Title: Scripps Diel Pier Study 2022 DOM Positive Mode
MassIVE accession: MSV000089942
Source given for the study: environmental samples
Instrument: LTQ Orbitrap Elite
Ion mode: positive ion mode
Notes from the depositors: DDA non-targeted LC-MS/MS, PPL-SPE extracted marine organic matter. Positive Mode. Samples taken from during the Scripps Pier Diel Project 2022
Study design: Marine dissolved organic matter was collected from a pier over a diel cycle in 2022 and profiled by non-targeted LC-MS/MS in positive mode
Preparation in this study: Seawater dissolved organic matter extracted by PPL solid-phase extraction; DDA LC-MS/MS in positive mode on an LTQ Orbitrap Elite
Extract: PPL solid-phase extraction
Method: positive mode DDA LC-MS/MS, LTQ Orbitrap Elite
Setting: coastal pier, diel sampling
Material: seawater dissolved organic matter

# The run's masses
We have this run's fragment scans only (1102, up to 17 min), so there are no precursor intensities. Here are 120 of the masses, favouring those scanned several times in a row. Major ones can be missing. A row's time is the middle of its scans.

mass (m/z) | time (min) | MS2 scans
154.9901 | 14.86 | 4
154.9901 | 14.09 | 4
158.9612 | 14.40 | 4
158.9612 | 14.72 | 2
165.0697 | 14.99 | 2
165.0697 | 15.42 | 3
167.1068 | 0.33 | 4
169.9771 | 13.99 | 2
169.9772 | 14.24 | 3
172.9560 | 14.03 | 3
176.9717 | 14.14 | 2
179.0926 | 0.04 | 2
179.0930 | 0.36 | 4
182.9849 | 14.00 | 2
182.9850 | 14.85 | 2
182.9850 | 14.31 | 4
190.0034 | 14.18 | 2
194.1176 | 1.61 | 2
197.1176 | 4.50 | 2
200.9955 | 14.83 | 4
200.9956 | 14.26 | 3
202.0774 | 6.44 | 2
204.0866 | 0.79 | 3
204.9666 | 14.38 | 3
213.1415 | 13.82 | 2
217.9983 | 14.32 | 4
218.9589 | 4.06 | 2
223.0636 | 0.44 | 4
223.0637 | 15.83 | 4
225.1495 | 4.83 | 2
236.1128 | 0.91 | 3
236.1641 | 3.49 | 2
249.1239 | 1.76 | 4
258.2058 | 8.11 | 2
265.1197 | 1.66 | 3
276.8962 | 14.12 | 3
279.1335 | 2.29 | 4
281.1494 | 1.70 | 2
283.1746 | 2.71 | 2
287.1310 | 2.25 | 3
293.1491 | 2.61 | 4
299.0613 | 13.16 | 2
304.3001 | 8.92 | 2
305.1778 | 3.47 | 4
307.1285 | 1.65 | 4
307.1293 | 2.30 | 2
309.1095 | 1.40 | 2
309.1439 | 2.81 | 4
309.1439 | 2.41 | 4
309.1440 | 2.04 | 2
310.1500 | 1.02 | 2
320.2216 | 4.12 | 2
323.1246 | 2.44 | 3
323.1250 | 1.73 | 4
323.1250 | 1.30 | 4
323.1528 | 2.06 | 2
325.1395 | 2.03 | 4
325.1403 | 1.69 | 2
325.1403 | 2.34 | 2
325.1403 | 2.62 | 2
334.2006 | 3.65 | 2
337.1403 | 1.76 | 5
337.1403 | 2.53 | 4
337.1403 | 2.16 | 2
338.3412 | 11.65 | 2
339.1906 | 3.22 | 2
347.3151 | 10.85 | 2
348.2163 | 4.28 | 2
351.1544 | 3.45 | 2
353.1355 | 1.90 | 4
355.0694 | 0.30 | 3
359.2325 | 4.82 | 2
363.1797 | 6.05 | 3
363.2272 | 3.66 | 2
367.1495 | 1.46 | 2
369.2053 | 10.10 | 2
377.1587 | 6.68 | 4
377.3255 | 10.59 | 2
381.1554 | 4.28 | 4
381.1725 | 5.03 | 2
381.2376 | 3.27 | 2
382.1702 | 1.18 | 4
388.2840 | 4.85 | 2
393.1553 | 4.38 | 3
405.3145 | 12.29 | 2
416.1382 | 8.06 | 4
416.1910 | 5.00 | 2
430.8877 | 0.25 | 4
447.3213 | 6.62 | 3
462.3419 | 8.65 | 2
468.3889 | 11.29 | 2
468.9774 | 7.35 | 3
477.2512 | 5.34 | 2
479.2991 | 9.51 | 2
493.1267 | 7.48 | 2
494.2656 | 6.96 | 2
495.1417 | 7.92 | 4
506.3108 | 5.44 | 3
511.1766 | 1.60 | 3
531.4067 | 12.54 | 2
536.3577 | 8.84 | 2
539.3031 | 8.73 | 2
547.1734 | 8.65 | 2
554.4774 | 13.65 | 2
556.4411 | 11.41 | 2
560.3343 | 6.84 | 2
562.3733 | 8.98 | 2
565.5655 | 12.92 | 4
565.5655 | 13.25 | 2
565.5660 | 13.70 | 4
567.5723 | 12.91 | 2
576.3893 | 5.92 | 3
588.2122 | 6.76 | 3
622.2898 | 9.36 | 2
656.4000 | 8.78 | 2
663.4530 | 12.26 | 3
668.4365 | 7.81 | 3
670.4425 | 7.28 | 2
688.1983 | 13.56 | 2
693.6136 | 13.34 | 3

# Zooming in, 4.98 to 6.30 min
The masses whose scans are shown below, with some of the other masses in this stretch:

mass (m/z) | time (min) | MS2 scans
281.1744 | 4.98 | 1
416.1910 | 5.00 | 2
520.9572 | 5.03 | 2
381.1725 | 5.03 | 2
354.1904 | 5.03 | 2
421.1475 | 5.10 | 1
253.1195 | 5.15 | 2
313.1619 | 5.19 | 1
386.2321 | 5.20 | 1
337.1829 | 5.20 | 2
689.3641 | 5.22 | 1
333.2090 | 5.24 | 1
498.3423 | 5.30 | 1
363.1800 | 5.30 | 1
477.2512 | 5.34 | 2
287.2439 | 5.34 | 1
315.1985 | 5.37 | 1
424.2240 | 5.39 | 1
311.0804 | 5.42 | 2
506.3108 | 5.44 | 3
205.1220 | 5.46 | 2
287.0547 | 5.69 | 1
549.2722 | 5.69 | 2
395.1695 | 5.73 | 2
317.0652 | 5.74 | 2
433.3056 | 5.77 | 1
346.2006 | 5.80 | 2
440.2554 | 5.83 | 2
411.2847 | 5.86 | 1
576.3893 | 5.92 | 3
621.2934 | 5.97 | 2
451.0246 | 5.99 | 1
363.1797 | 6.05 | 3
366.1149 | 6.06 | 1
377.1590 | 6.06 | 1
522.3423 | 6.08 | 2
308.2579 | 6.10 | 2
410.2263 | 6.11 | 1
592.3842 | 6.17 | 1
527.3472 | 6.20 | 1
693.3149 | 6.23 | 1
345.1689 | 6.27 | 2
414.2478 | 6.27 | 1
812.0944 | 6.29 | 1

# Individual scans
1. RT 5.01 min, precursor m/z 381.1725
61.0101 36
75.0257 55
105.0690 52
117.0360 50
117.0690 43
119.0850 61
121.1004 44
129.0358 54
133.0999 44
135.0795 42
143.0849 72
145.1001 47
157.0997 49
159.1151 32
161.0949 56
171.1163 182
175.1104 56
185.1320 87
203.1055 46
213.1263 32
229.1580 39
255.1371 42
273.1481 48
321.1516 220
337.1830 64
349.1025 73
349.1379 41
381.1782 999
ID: Neutral losses: C2H4O2 to 321.1516. Low-mass fragments fit 171.1163 C13H15+, 143.0849 C11H11+, 135.0795 C9H11O+, 121.1004 C9H13+, 119.0850 C9H11+, 117.0690 C9H9+, 105.0690 C8H9+.

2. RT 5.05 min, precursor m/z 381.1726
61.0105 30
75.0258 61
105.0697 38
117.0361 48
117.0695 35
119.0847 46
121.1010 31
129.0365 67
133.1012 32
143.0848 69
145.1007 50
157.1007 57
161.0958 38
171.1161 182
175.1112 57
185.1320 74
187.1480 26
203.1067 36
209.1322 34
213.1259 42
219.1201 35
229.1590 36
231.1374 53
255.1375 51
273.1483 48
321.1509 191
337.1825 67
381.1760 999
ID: Neutral losses: CO2 to 337.1825, C2H4O2 to 321.1509, C6H10O5 to 219.1201. Low-mass fragments fit 171.1161 C13H15+, 157.1007 C12H13+, 145.1007 C11H13+, 143.0848 C11H11+, 121.1010 C9H13+, 119.0847 C9H11+, 117.0695 C9H9+, 105.0697 C8H9+. Formula candidates: C20H29O5S+, score 0.39.

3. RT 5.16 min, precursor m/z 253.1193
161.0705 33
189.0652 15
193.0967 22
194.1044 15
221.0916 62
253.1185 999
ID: Neutral losses: CH4O to 221.0916, C2H4O2 to 193.0967.

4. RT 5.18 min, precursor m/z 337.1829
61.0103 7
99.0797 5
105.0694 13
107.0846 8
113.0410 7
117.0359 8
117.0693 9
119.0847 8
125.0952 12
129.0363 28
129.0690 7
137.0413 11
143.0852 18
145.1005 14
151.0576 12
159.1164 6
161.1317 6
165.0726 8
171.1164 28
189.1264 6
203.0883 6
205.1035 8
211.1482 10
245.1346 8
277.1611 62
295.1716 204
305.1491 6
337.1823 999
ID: Ion formula probably C19H29O3S+. (p = 0.82).
Peaks: m/z 105.0694 C8H9+ | m/z 107.0846 C8H11+ | m/z 117.0693 C9H9+ | m/z 125.0952 C8H13O+ | m/z 129.0363 C6H9OS+ | m/z 137.0413 C8H9S+ | m/z 143.0852 C11H11+ | m/z 145.1005 C11H13+ | m/z 151.0576 C9H11S+ | m/z 171.1164 C13H15+ | m/z 211.1482 C16H19+ | m/z 277.1611 C17H25OS+ loss of C2H4O2 | m/z 295.1716 C17H27O2S+ loss of C2H2O | m/z 337.1823 C19H29O3S+ (precursor)

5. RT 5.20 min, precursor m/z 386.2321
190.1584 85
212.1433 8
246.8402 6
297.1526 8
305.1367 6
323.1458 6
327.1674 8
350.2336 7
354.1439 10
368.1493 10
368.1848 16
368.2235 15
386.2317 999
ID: C23H32NO4+; most likely C23H31NO4 as [M+H]+. No structure assigned. (p = 0.72).
Peaks: m/z 190.1584 C13H20N+ | m/z 212.1433 C15H18N+ | m/z 386.2317 C23H32NO4+ (precursor)

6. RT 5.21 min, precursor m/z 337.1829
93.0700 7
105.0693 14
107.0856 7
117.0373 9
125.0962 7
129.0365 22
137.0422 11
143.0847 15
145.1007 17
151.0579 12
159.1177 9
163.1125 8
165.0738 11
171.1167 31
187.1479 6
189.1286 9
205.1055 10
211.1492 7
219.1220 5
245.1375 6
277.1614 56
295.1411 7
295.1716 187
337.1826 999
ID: Ion formula probably C19H29O3S+. (p = 0.82).
Peaks: m/z 105.0693 C8H9+ | m/z 117.0373 C5H9OS+ | m/z 129.0365 C6H9OS+ | m/z 137.0422 C8H9S+ | m/z 143.0847 C11H11+ | m/z 145.1007 C11H13+ | m/z 151.0579 C9H11S+ | m/z 171.1167 C13H15+ | m/z 277.1614 C17H25OS+ loss of C2H4O2 | m/z 295.1716 C17H27O2S+ loss of C2H2O | m/z 337.1826 C19H29O3S+ (precursor)

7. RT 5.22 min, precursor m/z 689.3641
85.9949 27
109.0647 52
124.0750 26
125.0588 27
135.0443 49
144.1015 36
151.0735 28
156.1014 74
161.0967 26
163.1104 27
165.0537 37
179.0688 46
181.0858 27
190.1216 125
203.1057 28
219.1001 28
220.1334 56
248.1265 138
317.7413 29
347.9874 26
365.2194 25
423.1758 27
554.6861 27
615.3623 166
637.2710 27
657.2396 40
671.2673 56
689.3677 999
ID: Neutral losses: C2H2O3 to 615.3623. Low-mass fragments fit 156.1014 C8H14NO2+, 144.1015 C7H14NO2+, 125.0588 C7H9O2+, 124.0750 C7H10NO+, 109.0647 C7H9O+.

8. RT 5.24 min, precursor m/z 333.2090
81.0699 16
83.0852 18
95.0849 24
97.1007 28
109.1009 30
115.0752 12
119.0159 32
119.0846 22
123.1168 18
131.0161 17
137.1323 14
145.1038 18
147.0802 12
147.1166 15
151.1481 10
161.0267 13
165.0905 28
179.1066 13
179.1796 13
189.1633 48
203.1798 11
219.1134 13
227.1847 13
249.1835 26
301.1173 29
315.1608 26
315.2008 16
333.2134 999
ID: Formula candidates: C17H33O4S+, score 0.89. Top candidate: [M+H]+ of C17H32O4S. Assuming C17H33O4S+: assigned ions: 249.1835 C16H25O2+, 189.1633 C14H21+, 179.1796 C13H23+, 179.1066 C11H15O2+, 165.0905 C10H13O2+, 161.0267 C6H9O3S+, 151.1481 C11H19+, 147.1166 C11H15+, 147.0802 C10H11O+, 145.1038 C8H17S+, 137.1323 C10H17+, 131.0161 C5H7O2S+, 123.1168 C9H15+, 119.0846 C9H11+, 119.0159 C4H7O2S+, 115.0752 C6H11O2+, 109.1009 C8H13+, 97.1007 C7H13+, 95.0849 C7H11+, 83.0852 C6H11+, 81.0699 C6H9+.

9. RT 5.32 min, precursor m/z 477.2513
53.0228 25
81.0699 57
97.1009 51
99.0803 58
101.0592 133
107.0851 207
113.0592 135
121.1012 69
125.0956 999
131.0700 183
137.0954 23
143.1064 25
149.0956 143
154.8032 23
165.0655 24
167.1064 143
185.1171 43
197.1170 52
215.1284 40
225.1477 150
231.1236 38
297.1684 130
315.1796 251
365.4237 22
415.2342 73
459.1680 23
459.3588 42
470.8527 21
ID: Low-mass fragments fit 167.1064 C10H15O2+, 149.0956 C10H13O+, 131.0700 C6H11O3+, 125.0956 C8H13O+, 121.1012 C9H13+, 113.0592 C6H9O2+, 107.0851 C8H11+, 101.0592 C5H9O2+, 99.0803 C6H11O+, 97.1009 C7H13+, 81.0699 C6H9+.

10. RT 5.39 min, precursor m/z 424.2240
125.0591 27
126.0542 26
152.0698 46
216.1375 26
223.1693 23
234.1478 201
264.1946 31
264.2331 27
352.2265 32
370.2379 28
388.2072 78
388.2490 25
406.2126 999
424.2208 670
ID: C23H35ClNO4+; most likely C23H34ClNO4 as [M+H]+. No structure assigned. This scan alone may not settle the call. (p = 0.84).
Peaks: m/z 152.0698 C8H10NO2+ | m/z 234.1478 C14H20NO2+ | m/z 406.2126 C23H33ClNO3+ loss of H2O | m/z 424.2208 C23H35ClNO4+ (precursor)

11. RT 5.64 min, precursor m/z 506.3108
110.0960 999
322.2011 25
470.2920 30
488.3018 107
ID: Ion formula probably C28H44NO7+. This scan alone may not settle the call. (p = 0.81).
Peaks: m/z 110.0960 C7H12N+

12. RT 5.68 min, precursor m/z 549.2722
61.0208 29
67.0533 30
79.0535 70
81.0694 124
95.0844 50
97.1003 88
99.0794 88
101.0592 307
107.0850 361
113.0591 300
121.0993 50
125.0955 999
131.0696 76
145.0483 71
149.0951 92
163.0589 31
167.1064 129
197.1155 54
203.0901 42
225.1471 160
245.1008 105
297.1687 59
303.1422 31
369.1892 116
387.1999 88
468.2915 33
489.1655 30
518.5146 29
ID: Low-mass fragments fit 167.1064 C10H15O2+, 149.0951 C10H13O+, 131.0696 C6H11O3+, 125.0955 C8H13O+, 113.0591 C6H9O2+, 107.0850 C8H11+, 101.0592 C5H9O2+, 81.0694 C6H9+, 79.0535 C6H7+. Formula candidates: C26H45O10S+, score 0.11.

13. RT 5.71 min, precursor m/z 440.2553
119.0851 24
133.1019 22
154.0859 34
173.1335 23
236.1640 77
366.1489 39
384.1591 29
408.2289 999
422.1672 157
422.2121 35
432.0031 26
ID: Neutral losses: CH4O to 408.2289. Formula candidates: C23H39NO5P+, score 0.29.

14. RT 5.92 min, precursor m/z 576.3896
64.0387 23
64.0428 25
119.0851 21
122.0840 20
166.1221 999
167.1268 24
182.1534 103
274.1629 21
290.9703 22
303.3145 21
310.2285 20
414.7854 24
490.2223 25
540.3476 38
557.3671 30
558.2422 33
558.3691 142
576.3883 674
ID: Low-mass fragments fit 166.1221 C10H16NO+. Formula candidates: C33H54NO7+, score 0.16.

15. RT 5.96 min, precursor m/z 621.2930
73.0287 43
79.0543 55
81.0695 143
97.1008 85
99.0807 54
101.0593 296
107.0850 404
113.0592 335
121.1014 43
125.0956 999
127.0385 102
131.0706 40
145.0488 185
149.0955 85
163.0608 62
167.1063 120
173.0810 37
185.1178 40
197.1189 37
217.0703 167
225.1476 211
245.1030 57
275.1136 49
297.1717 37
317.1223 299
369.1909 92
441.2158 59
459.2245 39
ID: Low-mass fragments fit 167.1063 C10H15O2+, 149.0955 C10H13O+, 145.0488 C6H9O4+, 127.0385 C6H7O3+, 125.0956 C8H13O+, 113.0592 C6H9O2+, 107.0850 C8H11+, 101.0593 C5H9O2+, 97.1008 C7H13+, 81.0695 C6H9+, 79.0543 C6H7+. Formula candidates: C36H42N2NaO6+, score 0.09.

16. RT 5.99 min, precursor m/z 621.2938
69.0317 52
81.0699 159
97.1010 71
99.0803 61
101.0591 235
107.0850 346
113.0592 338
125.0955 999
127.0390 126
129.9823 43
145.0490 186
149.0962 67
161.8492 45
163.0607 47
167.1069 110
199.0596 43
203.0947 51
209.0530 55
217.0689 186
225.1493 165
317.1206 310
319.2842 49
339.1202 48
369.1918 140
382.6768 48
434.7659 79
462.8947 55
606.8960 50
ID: Low-mass fragments fit 145.0490 C6H9O4+, 125.0955 C8H13O+, 113.0592 C6H9O2+, 107.0850 C8H11+, 101.0591 C5H9O2+, 99.0803 C6H11O+, 97.1010 C7H13+, 81.0699 C6H9+.

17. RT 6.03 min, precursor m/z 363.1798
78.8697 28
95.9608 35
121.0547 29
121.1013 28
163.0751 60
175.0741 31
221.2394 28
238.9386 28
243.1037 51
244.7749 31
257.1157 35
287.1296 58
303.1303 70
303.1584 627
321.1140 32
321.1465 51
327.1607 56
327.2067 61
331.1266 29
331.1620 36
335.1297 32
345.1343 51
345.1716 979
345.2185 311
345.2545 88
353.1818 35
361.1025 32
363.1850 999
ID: C20H27O6+; most likely C20H26O6 as [M+H]+. No structure assigned.

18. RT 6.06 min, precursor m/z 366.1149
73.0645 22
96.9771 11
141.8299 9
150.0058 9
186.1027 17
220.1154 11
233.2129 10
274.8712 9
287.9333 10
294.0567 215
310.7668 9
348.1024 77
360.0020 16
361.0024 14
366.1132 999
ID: Neutral losses: H2O to 348.1024. Low-mass fragments fit 73.0645 C4H9O+. Formula candidates: C13H24N3O5S2+, score 0.28.

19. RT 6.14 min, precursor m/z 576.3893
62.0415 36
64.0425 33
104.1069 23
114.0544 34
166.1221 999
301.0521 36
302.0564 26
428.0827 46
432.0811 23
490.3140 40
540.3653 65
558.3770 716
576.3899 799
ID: Ion formula probably C33H54NO7+. (p = 0.76).
Peaks: m/z 166.1221 C10H16NO+ | m/z 540.3653 C33H50NO5+ loss of 2 H2O | m/z 558.3770 C33H52NO6+ loss of H2O | m/z 576.3899 C33H54NO7+ (precursor)

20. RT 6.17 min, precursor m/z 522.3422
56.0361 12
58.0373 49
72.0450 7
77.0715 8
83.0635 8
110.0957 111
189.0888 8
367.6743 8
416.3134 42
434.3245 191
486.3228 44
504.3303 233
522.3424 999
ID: Ion formula probably C29H48NO7+. (p = 0.70).
Peaks: m/z 110.0957 C7H12N+ | m/z 416.3134 C26H42NO3+ | m/z 434.3245 C26H44NO4+ loss of C3H4O3 | m/z 504.3303 C29H46NO6+ loss of H2O | m/z 522.3424 C29H48NO7+ (precursor)

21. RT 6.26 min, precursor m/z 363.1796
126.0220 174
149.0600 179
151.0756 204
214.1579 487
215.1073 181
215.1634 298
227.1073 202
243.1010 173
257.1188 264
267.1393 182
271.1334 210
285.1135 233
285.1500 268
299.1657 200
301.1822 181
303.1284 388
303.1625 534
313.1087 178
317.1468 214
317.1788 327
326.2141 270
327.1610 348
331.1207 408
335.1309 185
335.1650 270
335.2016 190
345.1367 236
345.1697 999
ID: Unassigned.

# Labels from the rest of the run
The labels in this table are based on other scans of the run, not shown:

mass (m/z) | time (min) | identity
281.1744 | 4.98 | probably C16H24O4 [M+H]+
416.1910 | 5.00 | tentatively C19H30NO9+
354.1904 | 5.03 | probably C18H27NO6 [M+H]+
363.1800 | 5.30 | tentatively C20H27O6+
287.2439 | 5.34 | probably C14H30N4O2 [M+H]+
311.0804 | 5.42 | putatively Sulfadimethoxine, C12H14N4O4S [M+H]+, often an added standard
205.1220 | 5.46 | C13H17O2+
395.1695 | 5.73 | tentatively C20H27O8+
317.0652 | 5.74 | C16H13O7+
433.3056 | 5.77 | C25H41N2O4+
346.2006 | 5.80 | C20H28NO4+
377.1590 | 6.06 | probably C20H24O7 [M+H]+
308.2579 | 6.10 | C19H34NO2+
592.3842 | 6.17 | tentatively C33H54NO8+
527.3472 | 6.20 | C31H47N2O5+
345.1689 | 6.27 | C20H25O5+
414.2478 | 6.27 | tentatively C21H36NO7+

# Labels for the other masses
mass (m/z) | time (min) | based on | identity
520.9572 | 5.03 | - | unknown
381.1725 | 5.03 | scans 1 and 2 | unknown
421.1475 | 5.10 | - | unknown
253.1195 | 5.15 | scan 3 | unknown
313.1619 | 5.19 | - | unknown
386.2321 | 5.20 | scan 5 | probably C23H31NO4 [M+H]+
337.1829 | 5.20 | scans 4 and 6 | tentatively C19H29O3S+
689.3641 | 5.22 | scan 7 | unknown
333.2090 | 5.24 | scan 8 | unknown
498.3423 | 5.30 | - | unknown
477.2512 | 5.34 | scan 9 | unknown
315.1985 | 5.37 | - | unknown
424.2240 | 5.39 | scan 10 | probably C23H34ClNO4 [M+H]+
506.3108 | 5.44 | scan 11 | tentatively C28H44NO7+
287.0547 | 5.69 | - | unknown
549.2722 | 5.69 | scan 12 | unknown
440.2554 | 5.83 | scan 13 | unknown
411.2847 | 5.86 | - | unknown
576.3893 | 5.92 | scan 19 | tentatively C33H54NO7+
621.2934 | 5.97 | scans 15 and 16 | unknown
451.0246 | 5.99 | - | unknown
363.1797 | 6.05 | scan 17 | probably C20H26O6 [M+H]+
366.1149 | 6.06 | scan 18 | unknown
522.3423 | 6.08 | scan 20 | tentatively C29H48NO7+
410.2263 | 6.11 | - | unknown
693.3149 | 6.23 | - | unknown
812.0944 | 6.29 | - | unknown